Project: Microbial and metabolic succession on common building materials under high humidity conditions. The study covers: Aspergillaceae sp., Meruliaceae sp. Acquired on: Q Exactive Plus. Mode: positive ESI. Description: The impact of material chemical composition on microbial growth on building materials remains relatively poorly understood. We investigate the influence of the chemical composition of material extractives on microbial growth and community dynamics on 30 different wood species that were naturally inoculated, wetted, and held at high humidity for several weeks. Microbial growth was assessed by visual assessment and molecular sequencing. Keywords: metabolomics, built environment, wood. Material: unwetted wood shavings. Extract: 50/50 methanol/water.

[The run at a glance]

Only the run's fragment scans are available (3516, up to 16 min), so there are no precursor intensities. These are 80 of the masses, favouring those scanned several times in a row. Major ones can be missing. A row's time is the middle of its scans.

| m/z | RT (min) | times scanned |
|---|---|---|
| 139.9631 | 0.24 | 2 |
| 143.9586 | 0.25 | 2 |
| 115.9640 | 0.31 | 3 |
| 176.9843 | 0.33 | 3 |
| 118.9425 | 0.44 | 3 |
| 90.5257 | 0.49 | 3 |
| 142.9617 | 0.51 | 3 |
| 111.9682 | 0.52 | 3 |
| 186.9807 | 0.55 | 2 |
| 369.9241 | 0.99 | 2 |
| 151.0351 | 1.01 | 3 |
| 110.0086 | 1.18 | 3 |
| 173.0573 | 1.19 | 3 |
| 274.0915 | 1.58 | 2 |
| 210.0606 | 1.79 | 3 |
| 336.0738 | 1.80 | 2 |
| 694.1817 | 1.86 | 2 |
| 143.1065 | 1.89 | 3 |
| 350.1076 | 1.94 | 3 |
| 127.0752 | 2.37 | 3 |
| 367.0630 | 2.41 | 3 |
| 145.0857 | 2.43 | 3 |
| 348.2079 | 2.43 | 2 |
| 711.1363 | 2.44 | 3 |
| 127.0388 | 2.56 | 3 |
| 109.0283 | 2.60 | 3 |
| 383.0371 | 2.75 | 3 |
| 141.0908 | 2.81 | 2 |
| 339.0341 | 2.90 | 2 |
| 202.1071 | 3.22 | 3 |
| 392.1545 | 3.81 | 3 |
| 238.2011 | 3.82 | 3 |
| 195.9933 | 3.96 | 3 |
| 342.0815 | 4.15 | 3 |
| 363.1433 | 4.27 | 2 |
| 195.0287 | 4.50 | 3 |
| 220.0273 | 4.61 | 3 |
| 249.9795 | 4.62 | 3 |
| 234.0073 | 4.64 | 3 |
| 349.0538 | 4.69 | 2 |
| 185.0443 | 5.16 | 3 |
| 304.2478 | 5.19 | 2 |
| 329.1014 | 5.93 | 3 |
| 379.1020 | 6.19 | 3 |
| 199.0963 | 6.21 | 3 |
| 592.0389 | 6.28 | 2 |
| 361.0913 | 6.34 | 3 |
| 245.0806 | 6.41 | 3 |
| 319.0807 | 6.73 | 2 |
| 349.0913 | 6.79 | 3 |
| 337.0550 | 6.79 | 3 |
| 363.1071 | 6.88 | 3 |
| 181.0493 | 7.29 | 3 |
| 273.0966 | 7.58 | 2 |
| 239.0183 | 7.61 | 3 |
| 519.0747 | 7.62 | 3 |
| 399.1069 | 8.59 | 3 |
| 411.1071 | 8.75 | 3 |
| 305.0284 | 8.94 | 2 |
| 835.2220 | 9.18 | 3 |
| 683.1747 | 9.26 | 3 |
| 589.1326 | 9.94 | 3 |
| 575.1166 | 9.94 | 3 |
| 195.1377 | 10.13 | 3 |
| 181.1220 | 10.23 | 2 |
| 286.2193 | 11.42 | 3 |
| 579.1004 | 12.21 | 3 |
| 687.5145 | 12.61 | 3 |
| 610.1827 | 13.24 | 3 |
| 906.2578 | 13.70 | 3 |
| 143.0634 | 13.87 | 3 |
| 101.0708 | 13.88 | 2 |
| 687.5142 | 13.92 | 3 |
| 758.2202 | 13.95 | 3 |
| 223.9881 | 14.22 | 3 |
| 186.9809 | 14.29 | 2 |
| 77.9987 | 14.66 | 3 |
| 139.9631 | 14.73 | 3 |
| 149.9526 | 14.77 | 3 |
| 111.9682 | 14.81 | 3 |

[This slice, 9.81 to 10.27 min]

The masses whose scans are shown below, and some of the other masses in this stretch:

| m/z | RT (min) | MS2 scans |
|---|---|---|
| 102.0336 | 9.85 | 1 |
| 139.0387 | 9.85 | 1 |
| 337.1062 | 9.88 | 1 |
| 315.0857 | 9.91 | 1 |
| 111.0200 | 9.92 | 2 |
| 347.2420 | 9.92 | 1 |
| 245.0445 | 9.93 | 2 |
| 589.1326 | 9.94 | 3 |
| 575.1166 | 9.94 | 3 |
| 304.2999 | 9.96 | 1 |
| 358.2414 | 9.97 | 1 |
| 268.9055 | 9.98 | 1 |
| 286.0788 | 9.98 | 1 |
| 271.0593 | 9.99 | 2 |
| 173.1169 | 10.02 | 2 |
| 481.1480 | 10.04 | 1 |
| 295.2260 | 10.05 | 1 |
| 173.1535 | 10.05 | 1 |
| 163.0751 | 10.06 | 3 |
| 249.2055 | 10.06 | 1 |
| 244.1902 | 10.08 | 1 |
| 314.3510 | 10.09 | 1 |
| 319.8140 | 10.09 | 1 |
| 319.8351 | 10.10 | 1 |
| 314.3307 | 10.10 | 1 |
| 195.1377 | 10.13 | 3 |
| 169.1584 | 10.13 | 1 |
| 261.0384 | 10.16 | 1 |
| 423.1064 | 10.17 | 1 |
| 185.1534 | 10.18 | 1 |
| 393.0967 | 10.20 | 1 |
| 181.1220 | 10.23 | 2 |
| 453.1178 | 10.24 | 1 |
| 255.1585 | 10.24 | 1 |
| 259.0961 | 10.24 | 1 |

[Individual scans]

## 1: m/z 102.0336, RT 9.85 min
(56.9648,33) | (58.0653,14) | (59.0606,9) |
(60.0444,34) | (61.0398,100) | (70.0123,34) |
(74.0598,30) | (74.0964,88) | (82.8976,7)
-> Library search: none. No formula scored well.

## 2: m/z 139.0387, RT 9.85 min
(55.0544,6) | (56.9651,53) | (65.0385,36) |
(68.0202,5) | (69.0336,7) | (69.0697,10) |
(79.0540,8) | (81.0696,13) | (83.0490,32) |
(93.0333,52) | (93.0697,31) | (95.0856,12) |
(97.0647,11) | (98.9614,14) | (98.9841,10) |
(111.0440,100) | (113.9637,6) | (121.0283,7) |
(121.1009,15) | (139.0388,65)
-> [M+H]+ of C7H6O3; best candidate, uncertain: 3,4-Dihydroxybenzaldehyde, O=Cc1ccc(O)c(O)c1.
Peak assignments: m/z 55.0544 C4H7+ (C3O3 lost); m/z 65.0385 C5H5+ (C2H2O3 lost); m/z 69.0336 C4H5O+ (C3H2O2 lost); m/z 83.0490 C5H7O+ (C2O2 lost); m/z 93.0333 C6H5O+ (CH2O2 lost); m/z 111.0440 C6H7O2+ (CO lost); m/z 121.0283 C7H5O2+ (H2O lost); m/z 139.0388 precursor
Chance of each structure for C7H6O3 [M+H]+: 3,4-Dihydroxybenzaldehyde, O=Cc1ccc(O)c(O)c1, p=0.59; 2,3-Dihydroxybenzaldehyde, O=Cc1cccc(O)c1O, p=0.06; 2,5-Dihydroxybenzaldehyde, O=Cc1cc(O)ccc1O, p=0.04; none of these, p=0.31

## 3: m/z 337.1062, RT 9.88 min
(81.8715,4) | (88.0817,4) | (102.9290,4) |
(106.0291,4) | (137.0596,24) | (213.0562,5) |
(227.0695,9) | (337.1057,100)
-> Best ion formula, uncertain: C20H17O5+.
Peak assignments: m/z 137.0596 C8H9O2+; m/z 227.0695 C14H11O3+ (C6H6O2 lost); m/z 337.1057 precursor

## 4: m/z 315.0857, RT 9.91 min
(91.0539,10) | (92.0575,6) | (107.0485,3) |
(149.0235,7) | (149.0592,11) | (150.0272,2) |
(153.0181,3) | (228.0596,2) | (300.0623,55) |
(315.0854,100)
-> Ion C17H15O6+, likely [M+H]+ of C17H14O6; structure open.
Peak assignments: m/z 91.0539 C7H7+; m/z 107.0485 C7H7O+; m/z 149.0235 C8H5O3+ (C9H10O3 lost); m/z 149.0592 C9H9O2+ (C8H6O4 lost); m/z 153.0181 C7H5O4+ (C10H10O2 lost); m/z 300.0623 C16H12O6+•; m/z 315.0854 precursor

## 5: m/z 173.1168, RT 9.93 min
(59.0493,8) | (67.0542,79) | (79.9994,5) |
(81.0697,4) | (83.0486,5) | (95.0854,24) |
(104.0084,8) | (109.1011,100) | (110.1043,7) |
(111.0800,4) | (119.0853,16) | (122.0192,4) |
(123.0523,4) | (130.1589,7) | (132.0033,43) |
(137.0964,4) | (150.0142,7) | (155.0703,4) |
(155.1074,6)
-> Ion C9H17O3+, likely [M+H]+ of C9H16O3; structure open.
Peak assignments: m/z 59.0493 C3H7O+ (C6H10O2 lost); m/z 67.0542 C5H7+ (C4H10O3 lost); m/z 81.0697 C6H9+ (C3H8O3 lost); m/z 83.0486 C5H7O+ (C4H10O2 lost); m/z 95.0854 C7H11+ (C2H6O3 lost); m/z 109.1011 C8H13+ (CH2O2 + H2O lost); m/z 111.0800 C7H11O+ (C2H6O2 lost); m/z 119.0853 C9H11+ (3 H2O lost); m/z 137.0964 C9H13O+ (2 H2O lost)

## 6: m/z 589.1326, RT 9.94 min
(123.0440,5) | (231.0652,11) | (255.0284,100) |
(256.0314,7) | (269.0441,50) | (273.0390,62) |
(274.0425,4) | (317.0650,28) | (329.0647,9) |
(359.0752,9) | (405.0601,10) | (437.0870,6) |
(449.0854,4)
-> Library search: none. Candidate ion formulas, none certain: C31H25O12+, score 0.64. The first would be C31H24O12 as [M+H]+. Assuming C31H25O12+: assigned product ions: 449.0854 C24H17O9+, 437.0870 C23H17O9+, 405.0601 C22H13O8+, 359.0752 C18H15O8+, 329.0647 C17H13O7+, 317.0650 C16H13O7+, 273.0390 C14H9O6+, 269.0441 C15H9O5+, 231.0652 C13H11O4+, 123.0440 C7H7O2+.

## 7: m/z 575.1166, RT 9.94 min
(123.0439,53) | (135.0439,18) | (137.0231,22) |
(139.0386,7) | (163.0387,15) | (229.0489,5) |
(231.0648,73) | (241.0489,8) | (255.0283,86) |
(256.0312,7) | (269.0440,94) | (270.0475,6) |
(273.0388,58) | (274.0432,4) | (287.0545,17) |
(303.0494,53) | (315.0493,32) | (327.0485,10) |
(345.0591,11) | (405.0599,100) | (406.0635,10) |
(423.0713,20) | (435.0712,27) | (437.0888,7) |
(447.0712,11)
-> [M+H]+ of C30H22O12; a weak lead is Fisetinidol-(4alpha->2')-robinetin, O=c1c(O)c(-c2cc(O)c(O)c(O)c2C2c3ccc(O)cc3OC(c3ccc(O)c(O)c3)C2O)oc2cc(O)ccc12 or something close to it.
Peak assignments: m/z 123.0439 C7H7O2+; m/z 135.0439 C8H7O2+; m/z 137.0231 C7H5O3+; m/z 139.0386 C7H7O3+; m/z 163.0387 C9H7O3+; m/z 229.0489 C13H9O4+; m/z 231.0648 C13H11O4+; m/z 241.0489 C14H9O4+; m/z 269.0440 C15H9O5+; m/z 273.0388 C14H9O6+; m/z 287.0545 C15H11O6+; m/z 303.0494 C15H11O7+; m/z 315.0493 C16H11O7+; m/z 327.0485 C17H11O7+; m/z 345.0591 C17H13O8+; m/z 405.0599 C22H13O8+ (C8H10O4 lost); m/z 423.0713 C22H15O9+ (C8H8O3 lost); m/z 435.0712 C23H15O9+ (C7H8O3 lost); m/z 447.0712 C24H15O9+ (C6H8O3 lost)
Chance of each structure for C30H22O12 [M+H]+: Fisetinidol-(4alpha->2')-robinetin, O=c1c(O)c(-c2cc(O)c(O)c(O)c2C2c3ccc(O)cc3OC(c3ccc(O)c(O)c3)C2O)oc2cc(O)ccc12, p=0.12; none of these, p=0.88

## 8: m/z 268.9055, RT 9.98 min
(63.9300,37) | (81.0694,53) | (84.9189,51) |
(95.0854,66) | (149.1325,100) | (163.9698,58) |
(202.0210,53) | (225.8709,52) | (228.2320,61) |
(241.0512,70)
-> Best ion formula, uncertain: C7H3BrNaO5+.

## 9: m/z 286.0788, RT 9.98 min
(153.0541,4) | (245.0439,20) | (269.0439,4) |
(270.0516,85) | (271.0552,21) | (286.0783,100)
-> Ion formula C16H13O5+; adduct and structure open. The selected precursor is its M+1 isotope peak.

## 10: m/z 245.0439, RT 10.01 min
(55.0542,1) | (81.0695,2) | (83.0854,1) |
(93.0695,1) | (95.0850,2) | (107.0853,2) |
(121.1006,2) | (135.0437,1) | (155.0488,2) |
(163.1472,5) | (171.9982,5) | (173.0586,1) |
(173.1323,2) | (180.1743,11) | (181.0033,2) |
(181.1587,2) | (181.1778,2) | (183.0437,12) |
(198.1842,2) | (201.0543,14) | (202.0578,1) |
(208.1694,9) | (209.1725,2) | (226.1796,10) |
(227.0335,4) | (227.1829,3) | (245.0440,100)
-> Likely Urolithin C, O=c1oc2cc(O)ccc2c2cc(O)c(O)cc12 or a close isomer (C13H8O5, [M+H]+).

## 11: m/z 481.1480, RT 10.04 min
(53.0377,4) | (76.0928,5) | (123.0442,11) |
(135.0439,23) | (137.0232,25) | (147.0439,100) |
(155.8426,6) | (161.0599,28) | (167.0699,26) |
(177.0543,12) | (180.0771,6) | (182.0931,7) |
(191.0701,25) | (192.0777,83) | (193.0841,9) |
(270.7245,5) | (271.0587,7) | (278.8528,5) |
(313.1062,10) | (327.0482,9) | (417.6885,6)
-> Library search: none. Candidate ion formulas, none certain: C26H25O9+, score 0.82. Assuming C26H25O9+: fragments: 327.0482 C17H11O7+, 313.1062 C18H17O5+, 271.0587 C15H11O5+, 191.0701 C11H11O3+, 177.0543 C10H9O3+, 167.0699 C9H11O3+, 161.0599 C10H9O2+, 147.0439 C9H7O2+, 137.0232 C7H5O3+, 135.0439 C8H7O2+, 123.0442 C7H7O2+, 53.0377 C4H5+.

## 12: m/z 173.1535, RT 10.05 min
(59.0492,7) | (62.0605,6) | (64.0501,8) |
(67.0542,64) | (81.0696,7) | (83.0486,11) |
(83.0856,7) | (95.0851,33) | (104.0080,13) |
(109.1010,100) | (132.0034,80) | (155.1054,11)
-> Ion C10H21O2+, likely [M+H]+ of C10H20O2; structure open.
Peak assignments: m/z 59.0492 C3H7O+ (C7H14O lost); m/z 67.0542 C5H7+; m/z 81.0696 C6H9+; m/z 83.0486 C5H7O+; m/z 83.0856 C6H11+ (C4H10O2 lost); m/z 95.0851 C7H11+; m/z 109.1010 C8H13+
Chance of each structure for C10H20O2 [M+H]+: Terpin, CC1(O)CCC(C(C)(C)O)CC1, p=0.07; P-Menthane-3,8-diol, CC1CCC(C(C)(C)O)C(O)C1, p=0.03; none of these, p=0.90

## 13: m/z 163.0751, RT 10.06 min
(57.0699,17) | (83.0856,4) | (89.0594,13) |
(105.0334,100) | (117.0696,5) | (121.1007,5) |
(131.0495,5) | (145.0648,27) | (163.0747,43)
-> Ion formula C10H11O2+; adduct and structure open. Possibly formed in the source.
Peak assignments: m/z 105.0334 C7H5O+ (C3H6O lost); m/z 117.0696 C9H9+ (CH2O2 lost); m/z 131.0495 C9H7O+ (CH4O lost); m/z 145.0648 C10H9O+ (H2O lost); m/z 163.0747 precursor

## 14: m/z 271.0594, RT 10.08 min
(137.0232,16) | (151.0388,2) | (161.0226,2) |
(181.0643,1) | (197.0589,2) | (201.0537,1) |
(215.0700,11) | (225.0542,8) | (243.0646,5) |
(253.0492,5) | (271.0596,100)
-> Ion formula C15H11O5+; adduct and structure open.
Peak assignments: m/z 137.0232 C7H5O3+ (C8H6O2 lost); m/z 151.0388 C8H7O3+ (C7H4O2 lost); m/z 161.0226 C9H5O3+ (C6H6O2 lost); m/z 181.0643 C13H9O+ (C2H2O4 lost); m/z 197.0589 C13H9O2+ (C2H2O3 lost); m/z 201.0537 C12H9O3+ (C3H2O2 lost); m/z 215.0700 C13H11O3+ (C2O2 lost); m/z 225.0542 C14H9O3+ (CH2O2 lost); m/z 243.0646 C14H11O4+ (CO lost); m/z 253.0492 C15H9O4+ (H2O lost); m/z 271.0596 precursor

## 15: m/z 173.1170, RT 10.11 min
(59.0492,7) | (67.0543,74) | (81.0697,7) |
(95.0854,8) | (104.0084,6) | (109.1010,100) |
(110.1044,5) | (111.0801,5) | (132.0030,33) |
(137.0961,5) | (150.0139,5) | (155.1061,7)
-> Ion C9H17O3+, likely [M+H]+ of C9H16O3; structure open.
Peak assignments: m/z 59.0492 C3H7O+ (C6H10O2 lost); m/z 67.0543 C5H7+ (C4H10O3 lost); m/z 81.0697 C6H9+ (C3H8O3 lost); m/z 95.0854 C7H11+ (C2H6O3 lost); m/z 109.1010 C8H13+ (CH2O2 + H2O lost); m/z 111.0801 C7H11O+ (C2H6O2 lost); m/z 137.0961 C9H13O+ (2 H2O lost); m/z 155.1061 C9H15O2+ (H2O lost)

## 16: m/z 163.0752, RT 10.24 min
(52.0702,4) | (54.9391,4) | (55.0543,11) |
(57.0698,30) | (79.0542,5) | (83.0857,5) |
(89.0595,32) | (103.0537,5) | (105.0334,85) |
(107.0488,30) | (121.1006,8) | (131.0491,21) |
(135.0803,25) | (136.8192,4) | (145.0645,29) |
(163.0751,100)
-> Ion formula C10H11O2+; adduct and structure open.
Peak assignments: m/z 55.0543 C4H7+ (C6H4O2 lost); m/z 79.0542 C6H7+ (C4H4O2 lost); m/z 103.0537 C8H7+ (C2H4O2 lost); m/z 105.0334 C7H5O+ (C3H6O lost); m/z 107.0488 C7H7O+ (C3H4O lost); m/z 131.0491 C9H7O+ (CH4O lost); m/z 135.0803 C9H11O+ (CO lost); m/z 145.0645 C10H9O+ (H2O lost); m/z 163.0751 precursor

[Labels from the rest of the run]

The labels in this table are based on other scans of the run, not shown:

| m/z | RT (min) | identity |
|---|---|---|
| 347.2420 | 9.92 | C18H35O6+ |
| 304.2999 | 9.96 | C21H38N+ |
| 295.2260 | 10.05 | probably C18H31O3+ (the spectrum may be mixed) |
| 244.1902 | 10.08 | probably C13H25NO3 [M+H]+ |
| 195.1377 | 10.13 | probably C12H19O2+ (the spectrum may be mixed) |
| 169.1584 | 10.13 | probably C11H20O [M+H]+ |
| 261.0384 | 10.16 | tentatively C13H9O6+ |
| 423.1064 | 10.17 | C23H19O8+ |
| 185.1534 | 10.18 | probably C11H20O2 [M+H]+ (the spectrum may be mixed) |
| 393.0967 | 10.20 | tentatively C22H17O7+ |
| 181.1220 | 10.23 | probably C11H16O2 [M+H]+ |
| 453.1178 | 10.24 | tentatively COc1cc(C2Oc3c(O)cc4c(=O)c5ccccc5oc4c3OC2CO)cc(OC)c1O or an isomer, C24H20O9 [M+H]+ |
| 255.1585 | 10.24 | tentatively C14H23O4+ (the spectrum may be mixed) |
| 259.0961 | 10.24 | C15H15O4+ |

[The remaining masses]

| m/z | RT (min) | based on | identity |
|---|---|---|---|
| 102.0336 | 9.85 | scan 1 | no label |
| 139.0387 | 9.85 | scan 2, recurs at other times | tentatively 3,4-Dihydroxybenzaldehyde, C7H6O3 [M+H]+ (perhaps background, or a peak's tail) |
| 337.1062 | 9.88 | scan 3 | tentatively C20H17O5+ |
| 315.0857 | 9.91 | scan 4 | probably C17H14O6 [M+H]+ |
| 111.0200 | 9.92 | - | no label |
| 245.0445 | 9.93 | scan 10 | likely Urolithin C or an isomer, C13H8O5 [M+H]+ |
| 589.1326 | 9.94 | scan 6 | no label |
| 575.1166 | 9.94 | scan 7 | tentatively Fisetinidol-(4alpha->2')-robinetin or an isomer, C30H22O12 [M+H]+ |
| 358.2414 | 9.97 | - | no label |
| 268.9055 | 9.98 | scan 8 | tentatively C7H3BrNaO5+ |
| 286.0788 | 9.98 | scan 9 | perhaps an isotope peak of C16H13O5+ |
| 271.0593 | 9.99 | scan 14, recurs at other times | C15H11O5+ (perhaps background, or a peak's tail) |
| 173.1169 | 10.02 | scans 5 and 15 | probably C9H16O3 [M+H]+ |
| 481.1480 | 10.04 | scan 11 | no label |
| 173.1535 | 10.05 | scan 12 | probably C10H20O2 [M+H]+ |
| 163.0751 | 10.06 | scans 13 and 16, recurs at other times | C10H11O2+ (perhaps background, or a peak's tail) |
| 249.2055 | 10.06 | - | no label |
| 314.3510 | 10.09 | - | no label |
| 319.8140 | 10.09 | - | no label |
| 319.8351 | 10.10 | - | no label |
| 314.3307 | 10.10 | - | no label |